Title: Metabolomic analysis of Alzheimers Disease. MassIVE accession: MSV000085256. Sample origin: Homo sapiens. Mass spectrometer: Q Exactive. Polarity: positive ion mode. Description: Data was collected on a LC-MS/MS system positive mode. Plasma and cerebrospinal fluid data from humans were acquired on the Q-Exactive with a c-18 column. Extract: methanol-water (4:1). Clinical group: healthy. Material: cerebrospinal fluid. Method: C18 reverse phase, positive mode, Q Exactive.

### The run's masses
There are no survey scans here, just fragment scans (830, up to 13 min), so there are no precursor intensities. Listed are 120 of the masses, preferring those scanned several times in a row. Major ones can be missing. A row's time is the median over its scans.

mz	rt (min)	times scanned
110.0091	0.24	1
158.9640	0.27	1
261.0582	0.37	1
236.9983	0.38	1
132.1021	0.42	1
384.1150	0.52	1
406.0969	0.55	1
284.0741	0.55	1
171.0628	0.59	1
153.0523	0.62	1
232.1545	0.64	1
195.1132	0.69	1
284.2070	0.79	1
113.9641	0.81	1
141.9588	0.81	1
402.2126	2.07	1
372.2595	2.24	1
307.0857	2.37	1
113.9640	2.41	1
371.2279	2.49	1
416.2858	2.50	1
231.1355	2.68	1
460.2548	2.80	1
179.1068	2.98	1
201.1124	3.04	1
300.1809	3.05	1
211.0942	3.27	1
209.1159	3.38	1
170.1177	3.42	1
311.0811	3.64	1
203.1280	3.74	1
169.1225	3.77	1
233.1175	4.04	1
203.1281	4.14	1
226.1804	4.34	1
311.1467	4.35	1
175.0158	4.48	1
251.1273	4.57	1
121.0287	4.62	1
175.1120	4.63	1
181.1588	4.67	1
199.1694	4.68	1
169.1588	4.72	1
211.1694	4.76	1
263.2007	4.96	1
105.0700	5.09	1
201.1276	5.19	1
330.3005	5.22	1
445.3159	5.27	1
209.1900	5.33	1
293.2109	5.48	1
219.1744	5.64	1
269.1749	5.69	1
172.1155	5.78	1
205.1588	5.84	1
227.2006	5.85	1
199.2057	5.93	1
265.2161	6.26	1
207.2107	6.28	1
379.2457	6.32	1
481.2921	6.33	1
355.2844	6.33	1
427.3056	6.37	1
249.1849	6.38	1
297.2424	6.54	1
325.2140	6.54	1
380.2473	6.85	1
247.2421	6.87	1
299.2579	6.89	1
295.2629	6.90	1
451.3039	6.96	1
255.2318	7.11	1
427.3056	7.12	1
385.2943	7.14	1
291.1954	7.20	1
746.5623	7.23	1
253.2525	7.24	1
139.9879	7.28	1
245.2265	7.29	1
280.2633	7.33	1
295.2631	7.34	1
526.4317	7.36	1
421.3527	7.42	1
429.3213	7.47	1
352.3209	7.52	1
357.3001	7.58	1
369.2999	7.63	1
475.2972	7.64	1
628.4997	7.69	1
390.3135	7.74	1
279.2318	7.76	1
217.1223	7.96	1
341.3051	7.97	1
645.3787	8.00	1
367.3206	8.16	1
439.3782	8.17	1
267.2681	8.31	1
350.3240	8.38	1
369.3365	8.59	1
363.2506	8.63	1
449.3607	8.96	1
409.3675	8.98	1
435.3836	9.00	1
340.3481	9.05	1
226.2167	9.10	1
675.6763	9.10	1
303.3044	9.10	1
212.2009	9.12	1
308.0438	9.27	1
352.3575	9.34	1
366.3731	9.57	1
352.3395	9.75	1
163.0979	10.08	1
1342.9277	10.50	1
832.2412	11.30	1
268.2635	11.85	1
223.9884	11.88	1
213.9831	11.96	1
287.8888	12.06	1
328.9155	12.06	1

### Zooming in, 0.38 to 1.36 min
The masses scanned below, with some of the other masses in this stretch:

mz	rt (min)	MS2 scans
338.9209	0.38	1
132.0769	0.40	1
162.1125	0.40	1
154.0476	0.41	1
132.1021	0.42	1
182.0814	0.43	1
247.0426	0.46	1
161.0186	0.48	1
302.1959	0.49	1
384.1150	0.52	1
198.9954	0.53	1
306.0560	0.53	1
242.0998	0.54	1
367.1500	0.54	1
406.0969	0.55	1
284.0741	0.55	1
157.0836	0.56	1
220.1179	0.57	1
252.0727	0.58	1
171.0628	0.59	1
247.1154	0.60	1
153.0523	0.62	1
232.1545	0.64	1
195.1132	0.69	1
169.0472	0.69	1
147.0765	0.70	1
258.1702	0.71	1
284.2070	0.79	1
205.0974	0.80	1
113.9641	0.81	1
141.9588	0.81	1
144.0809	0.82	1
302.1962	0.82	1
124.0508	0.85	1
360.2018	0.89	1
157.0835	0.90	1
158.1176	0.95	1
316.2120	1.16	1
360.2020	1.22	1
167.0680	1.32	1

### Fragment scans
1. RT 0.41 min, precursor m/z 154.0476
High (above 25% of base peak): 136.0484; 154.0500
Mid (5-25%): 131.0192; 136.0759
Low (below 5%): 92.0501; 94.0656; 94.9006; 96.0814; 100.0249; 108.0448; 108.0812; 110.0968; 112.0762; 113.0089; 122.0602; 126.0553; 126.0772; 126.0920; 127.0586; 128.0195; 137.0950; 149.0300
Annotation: No confident formula. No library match.

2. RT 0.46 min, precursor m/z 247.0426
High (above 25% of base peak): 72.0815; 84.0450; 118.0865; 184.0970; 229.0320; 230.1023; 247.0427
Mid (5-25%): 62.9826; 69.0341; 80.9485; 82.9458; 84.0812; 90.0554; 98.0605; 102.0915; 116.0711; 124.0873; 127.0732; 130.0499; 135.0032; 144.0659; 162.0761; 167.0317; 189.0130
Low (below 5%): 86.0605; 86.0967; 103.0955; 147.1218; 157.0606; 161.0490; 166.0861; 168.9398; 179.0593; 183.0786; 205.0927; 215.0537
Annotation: Losses from the precursor: H2O to 229.0320. Fragments with one fitting formula: 84.0450 C4H6NO+, 69.0341 C4H5O+. Often a marker: 84.0450 (glutamate or glutamine fragment); isomers are possible. No confident formula. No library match.

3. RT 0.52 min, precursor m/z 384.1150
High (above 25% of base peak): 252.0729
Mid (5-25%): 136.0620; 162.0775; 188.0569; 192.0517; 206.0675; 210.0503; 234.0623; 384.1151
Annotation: [M+H]+, C14H17N5O8, O=C(O)CC(Nc1ncnc2c1ncn2C1OC(CO)C(O)C1O)C(=O)O, S-N6-succinyladenosine [level 2]. Class: Nucleosides, nucleotides, and analogues > Purine nucleosides.

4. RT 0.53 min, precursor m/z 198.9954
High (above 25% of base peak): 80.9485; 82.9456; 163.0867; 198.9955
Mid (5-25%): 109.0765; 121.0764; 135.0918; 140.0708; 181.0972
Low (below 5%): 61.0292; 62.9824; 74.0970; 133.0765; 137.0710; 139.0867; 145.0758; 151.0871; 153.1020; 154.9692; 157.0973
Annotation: No confident formula. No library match.

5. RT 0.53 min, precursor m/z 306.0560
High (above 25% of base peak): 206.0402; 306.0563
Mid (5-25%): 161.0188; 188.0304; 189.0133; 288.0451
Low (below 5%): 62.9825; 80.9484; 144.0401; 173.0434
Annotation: Formula candidates: C11H17NO5PS+ 0.23. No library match.

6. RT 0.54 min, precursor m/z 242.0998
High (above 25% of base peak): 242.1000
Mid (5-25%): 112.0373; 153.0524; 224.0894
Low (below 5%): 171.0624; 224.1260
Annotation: [M+Na]+ of C9H17NO5, probably pantothenic acid, CC(C)(CO)C(O)C(=O)NCCC(=O)O. Estimated probability 0.85.
Chance of each structure for C9H17NO5 [M+Na]+: pantothenic acid, CC(C)(CO)C(O)C(=O)NCCC(=O)O: 0.85; something else: 0.15
Annotated peaks: m/z 112.0373 C3H7NNaO2+; m/z 153.0524 C6H10NaO3+; m/z 224.0894 C9H15NNaO4+; m/z 242.1000 C9H17NNaO5+ precursor

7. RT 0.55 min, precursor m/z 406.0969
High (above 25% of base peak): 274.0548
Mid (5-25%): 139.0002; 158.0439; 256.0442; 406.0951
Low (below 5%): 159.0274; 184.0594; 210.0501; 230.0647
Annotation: Appears at about the same time as scan 3, and the two masses fit one molecule, C14H17N5O8, as [M+H]+ there and [M+Na]+ here. [M+Na]+ of C14H17N5O8, probably S-N6-succinyladenosine, O=C(O)CC(Nc1ncnc2c1ncn2C1OC(CO)C(O)C1O)C(=O)O. Estimated probability 0.87. Likely class: Purine nucleosides.
Chance of each structure for C14H17N5O8 [M+Na]+: S-N6-succinyladenosine, O=C(O)CC(Nc1ncnc2c1ncn2C1OC(CO)C(O)C1O)C(=O)O: 0.87; something else: 0.13
Annotated peaks: m/z 139.0002 C4H4NaO4+; m/z 256.0442 C8H11NNaO7+; m/z 274.0548 C8H13NNaO8+; m/z 406.0951 C14H17N5NaO8+ precursor

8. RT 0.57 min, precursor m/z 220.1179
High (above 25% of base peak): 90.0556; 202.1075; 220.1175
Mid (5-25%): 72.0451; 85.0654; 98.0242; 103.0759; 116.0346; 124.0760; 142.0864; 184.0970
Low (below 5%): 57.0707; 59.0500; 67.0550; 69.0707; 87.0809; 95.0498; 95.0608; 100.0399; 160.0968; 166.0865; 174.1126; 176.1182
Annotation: Elutes with scan 6, and together they fit one molecule, C9H17NO5, as [M+Na]+ there and [M+H]+ here. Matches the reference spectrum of pantothenic acid. Formula C9H17NO5, ion [M+H]+, structure CC(C)(CO)C(O)C(=O)NCCC(=O)O. Class: Organic oxygen compounds > Organooxygen compounds.
Annotated peaks: m/z 57.0707 C4H9+; m/z 59.0500 C3H7O+; m/z 67.0550 C5H7+; m/z 69.0707 C5H9+; m/z 72.0451 C3H6NO+; m/z 85.0654 C5H9O+; m/z 87.0809 C5H11O+; m/z 90.0556 C3H8NO2+; m/z 95.0498 C6H7O+; m/z 98.0242 C4H4NO2+; m/z 100.0399 C4H6NO2+; m/z 103.0759 C5H11O2+ (piece *C(O)C(C)(C)CO); m/z 116.0346 C4H6NO3+ (piece *C(=O)NCCC(=O)O); m/z 124.0760 C7H10NO+; m/z 142.0864 C7H12NO2+; m/z 160.0968 C7H14NO3+ (piece *CNC(=O)C(O)C(C)(C)CO); m/z 166.0865 C9H12NO2+; m/z 174.1126 C8H16NO3+; m/z 184.0970 C9H14NO3+; m/z 202.1075 C9H16NO4+; m/z 220.1175 C9H18NO5+ precursor

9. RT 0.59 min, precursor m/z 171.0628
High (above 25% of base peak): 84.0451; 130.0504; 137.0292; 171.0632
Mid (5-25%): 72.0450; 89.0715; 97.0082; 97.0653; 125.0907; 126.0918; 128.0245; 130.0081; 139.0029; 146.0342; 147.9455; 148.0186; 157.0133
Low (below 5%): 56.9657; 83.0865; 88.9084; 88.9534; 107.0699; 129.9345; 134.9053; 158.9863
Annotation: Tentative composition C6H12NaO4+. The call may need more than this one scan. Some main peaks are unassigned, so the spectrum may be mixed.

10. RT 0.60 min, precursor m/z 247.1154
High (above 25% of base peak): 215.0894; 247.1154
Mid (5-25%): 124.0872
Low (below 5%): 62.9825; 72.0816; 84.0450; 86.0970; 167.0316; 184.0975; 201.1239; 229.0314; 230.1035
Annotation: Losses from the precursor: CH4O to 215.0894. Fragments with one fitting formula: 124.0872 C6H10N3+, 86.0970 C5H12N+. Formula candidates: C15H19OS+ 0.15. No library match.

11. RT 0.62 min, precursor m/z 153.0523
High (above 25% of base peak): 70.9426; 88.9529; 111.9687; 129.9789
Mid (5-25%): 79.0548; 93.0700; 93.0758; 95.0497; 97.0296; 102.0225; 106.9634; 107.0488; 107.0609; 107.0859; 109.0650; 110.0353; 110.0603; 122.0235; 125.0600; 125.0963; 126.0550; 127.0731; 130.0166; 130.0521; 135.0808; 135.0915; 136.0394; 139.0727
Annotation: Tentative composition C6H10NaO3+. May be an in-source fragment.

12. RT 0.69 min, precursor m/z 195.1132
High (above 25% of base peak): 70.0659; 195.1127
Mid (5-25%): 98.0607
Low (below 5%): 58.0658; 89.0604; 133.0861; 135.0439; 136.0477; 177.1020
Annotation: Tentatively O=C1C2CCCN2C(=O)C2CCCN12 or a related isomer (C10H14N2O2, [M+H]+). Estimated probability 0.67.
Annotated peaks: m/z 70.0659 C4H8N+; m/z 98.0607 C5H8NO+; m/z 195.1127 C10H15N2O2+ precursor

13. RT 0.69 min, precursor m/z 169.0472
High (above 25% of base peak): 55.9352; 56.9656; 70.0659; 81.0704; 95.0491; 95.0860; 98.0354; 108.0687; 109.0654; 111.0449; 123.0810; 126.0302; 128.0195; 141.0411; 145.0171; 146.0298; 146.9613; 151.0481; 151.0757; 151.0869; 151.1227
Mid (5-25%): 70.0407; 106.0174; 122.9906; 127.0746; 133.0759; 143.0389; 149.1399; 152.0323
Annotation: Fragments with one fitting formula: 98.0354 C3H4N3O+. No confident formula. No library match.

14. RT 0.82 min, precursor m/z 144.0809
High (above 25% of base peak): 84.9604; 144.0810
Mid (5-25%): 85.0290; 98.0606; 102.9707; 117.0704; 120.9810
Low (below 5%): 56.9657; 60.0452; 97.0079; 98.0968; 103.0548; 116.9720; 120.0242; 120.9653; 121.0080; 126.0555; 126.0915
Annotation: Tentative composition C10H10N+. May be an in-source fragment. Some main peaks are unassigned, so the spectrum may be mixed.

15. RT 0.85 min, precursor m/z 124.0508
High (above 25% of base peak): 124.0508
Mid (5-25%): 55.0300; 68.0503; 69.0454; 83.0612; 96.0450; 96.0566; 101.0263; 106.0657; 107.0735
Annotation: Tentative composition C5H6N3O+. This scan alone may not settle the call.

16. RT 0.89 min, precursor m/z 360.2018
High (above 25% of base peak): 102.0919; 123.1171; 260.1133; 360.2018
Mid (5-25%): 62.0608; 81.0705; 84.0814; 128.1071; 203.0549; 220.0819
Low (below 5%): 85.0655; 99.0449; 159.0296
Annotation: Tentative composition C17H30NO7+. The call may need more than this one scan. Estimated probability 0.57.
Annotated peaks: m/z 62.0608 C2H8NO+; m/z 81.0705 C6H9+; m/z 84.0814 C5H10N+; m/z 102.0919 C5H12NO+; m/z 128.1071 C7H14NO+; m/z 220.0819 C8H14NO6+; m/z 260.1133 C11H18NO6+; m/z 360.2018 C17H30NO7+ precursor

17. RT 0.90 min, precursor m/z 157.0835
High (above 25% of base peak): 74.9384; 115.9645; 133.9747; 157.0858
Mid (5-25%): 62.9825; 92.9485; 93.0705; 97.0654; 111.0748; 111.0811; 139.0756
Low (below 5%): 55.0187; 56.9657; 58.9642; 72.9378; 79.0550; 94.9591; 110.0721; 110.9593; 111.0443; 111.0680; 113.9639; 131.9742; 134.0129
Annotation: No confident formula. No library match.

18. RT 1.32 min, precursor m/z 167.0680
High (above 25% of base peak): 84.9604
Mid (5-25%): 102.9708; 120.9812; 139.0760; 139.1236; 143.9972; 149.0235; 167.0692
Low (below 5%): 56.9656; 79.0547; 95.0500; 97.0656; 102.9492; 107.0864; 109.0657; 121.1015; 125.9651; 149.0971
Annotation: Reads as inorganic or metal-containing ion. Estimated probability 0.80.

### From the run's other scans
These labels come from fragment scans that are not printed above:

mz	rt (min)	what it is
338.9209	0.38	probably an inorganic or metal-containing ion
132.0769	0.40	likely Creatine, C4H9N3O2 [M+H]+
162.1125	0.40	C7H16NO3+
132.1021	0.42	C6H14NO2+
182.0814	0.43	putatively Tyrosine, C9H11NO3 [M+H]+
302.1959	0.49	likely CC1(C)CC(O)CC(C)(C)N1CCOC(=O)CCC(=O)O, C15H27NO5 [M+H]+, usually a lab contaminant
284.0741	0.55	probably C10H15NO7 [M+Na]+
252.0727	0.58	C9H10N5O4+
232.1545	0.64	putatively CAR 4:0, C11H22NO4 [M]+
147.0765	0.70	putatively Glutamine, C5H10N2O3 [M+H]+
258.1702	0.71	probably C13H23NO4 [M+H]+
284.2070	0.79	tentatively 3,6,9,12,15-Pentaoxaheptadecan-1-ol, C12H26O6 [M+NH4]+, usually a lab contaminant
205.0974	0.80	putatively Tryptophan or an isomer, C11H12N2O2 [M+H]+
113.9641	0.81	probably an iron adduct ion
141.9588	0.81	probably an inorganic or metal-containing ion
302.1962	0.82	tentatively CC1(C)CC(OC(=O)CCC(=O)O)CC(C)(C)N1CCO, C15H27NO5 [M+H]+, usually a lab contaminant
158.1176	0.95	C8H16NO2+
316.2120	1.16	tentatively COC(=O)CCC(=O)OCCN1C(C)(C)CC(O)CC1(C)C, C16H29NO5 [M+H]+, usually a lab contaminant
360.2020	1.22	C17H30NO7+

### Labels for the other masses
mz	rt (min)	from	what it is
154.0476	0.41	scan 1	no label
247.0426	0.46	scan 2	no label
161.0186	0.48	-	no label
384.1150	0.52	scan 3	putatively S-N6-succinyladenosine, C14H17N5O8 [M+H]+
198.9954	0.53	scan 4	no label
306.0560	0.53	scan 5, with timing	probably [M+2Na-H]+ of the molecule that gives 284.0741 (C10H15NO7)
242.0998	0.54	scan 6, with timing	probably [M+Na]+ of the molecule that gives 220.1179 (putatively pantothenic acid)
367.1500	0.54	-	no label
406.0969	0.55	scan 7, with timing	probably [M+Na]+ of the molecule that gives 384.1150 (putatively S-N6-succinyladenosine)
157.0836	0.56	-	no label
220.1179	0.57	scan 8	putatively pantothenic acid, C9H17NO5 [M+H]+
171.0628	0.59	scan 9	tentatively C6H12NaO4+ (the spectrum may be mixed)
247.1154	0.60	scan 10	no label
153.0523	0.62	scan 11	tentatively C6H10NaO3+
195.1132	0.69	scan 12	tentatively O=C1C2CCCN2C(=O)C2CCCN12 or an isomer, C10H14N2O2 [M+H]+
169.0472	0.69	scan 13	no label
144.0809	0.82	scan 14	tentatively C10H10N+ (the spectrum may be mixed)
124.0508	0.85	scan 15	tentatively C5H6N3O+
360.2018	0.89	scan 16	tentatively C17H30NO7+
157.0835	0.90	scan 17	no label
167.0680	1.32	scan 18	probably an inorganic or metal-containing ion

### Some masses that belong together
- At 0.52 min, 2 masses probably come from one molecule, putatively S-N6-succinyladenosine (C14H17N5O8): 384.1150 [M+H]+ and 406.0969 [M+Na]+.
- At 0.55 min, 2 masses probably come from one molecule, C10H15NO7: 284.0741 [M+Na]+ and 306.0560 [M+2Na-H]+.
- At 0.57 min, 2 masses probably come from one molecule, putatively pantothenic acid (C9H17NO5): 220.1179 [M+H]+ and 242.0998 [M+Na]+.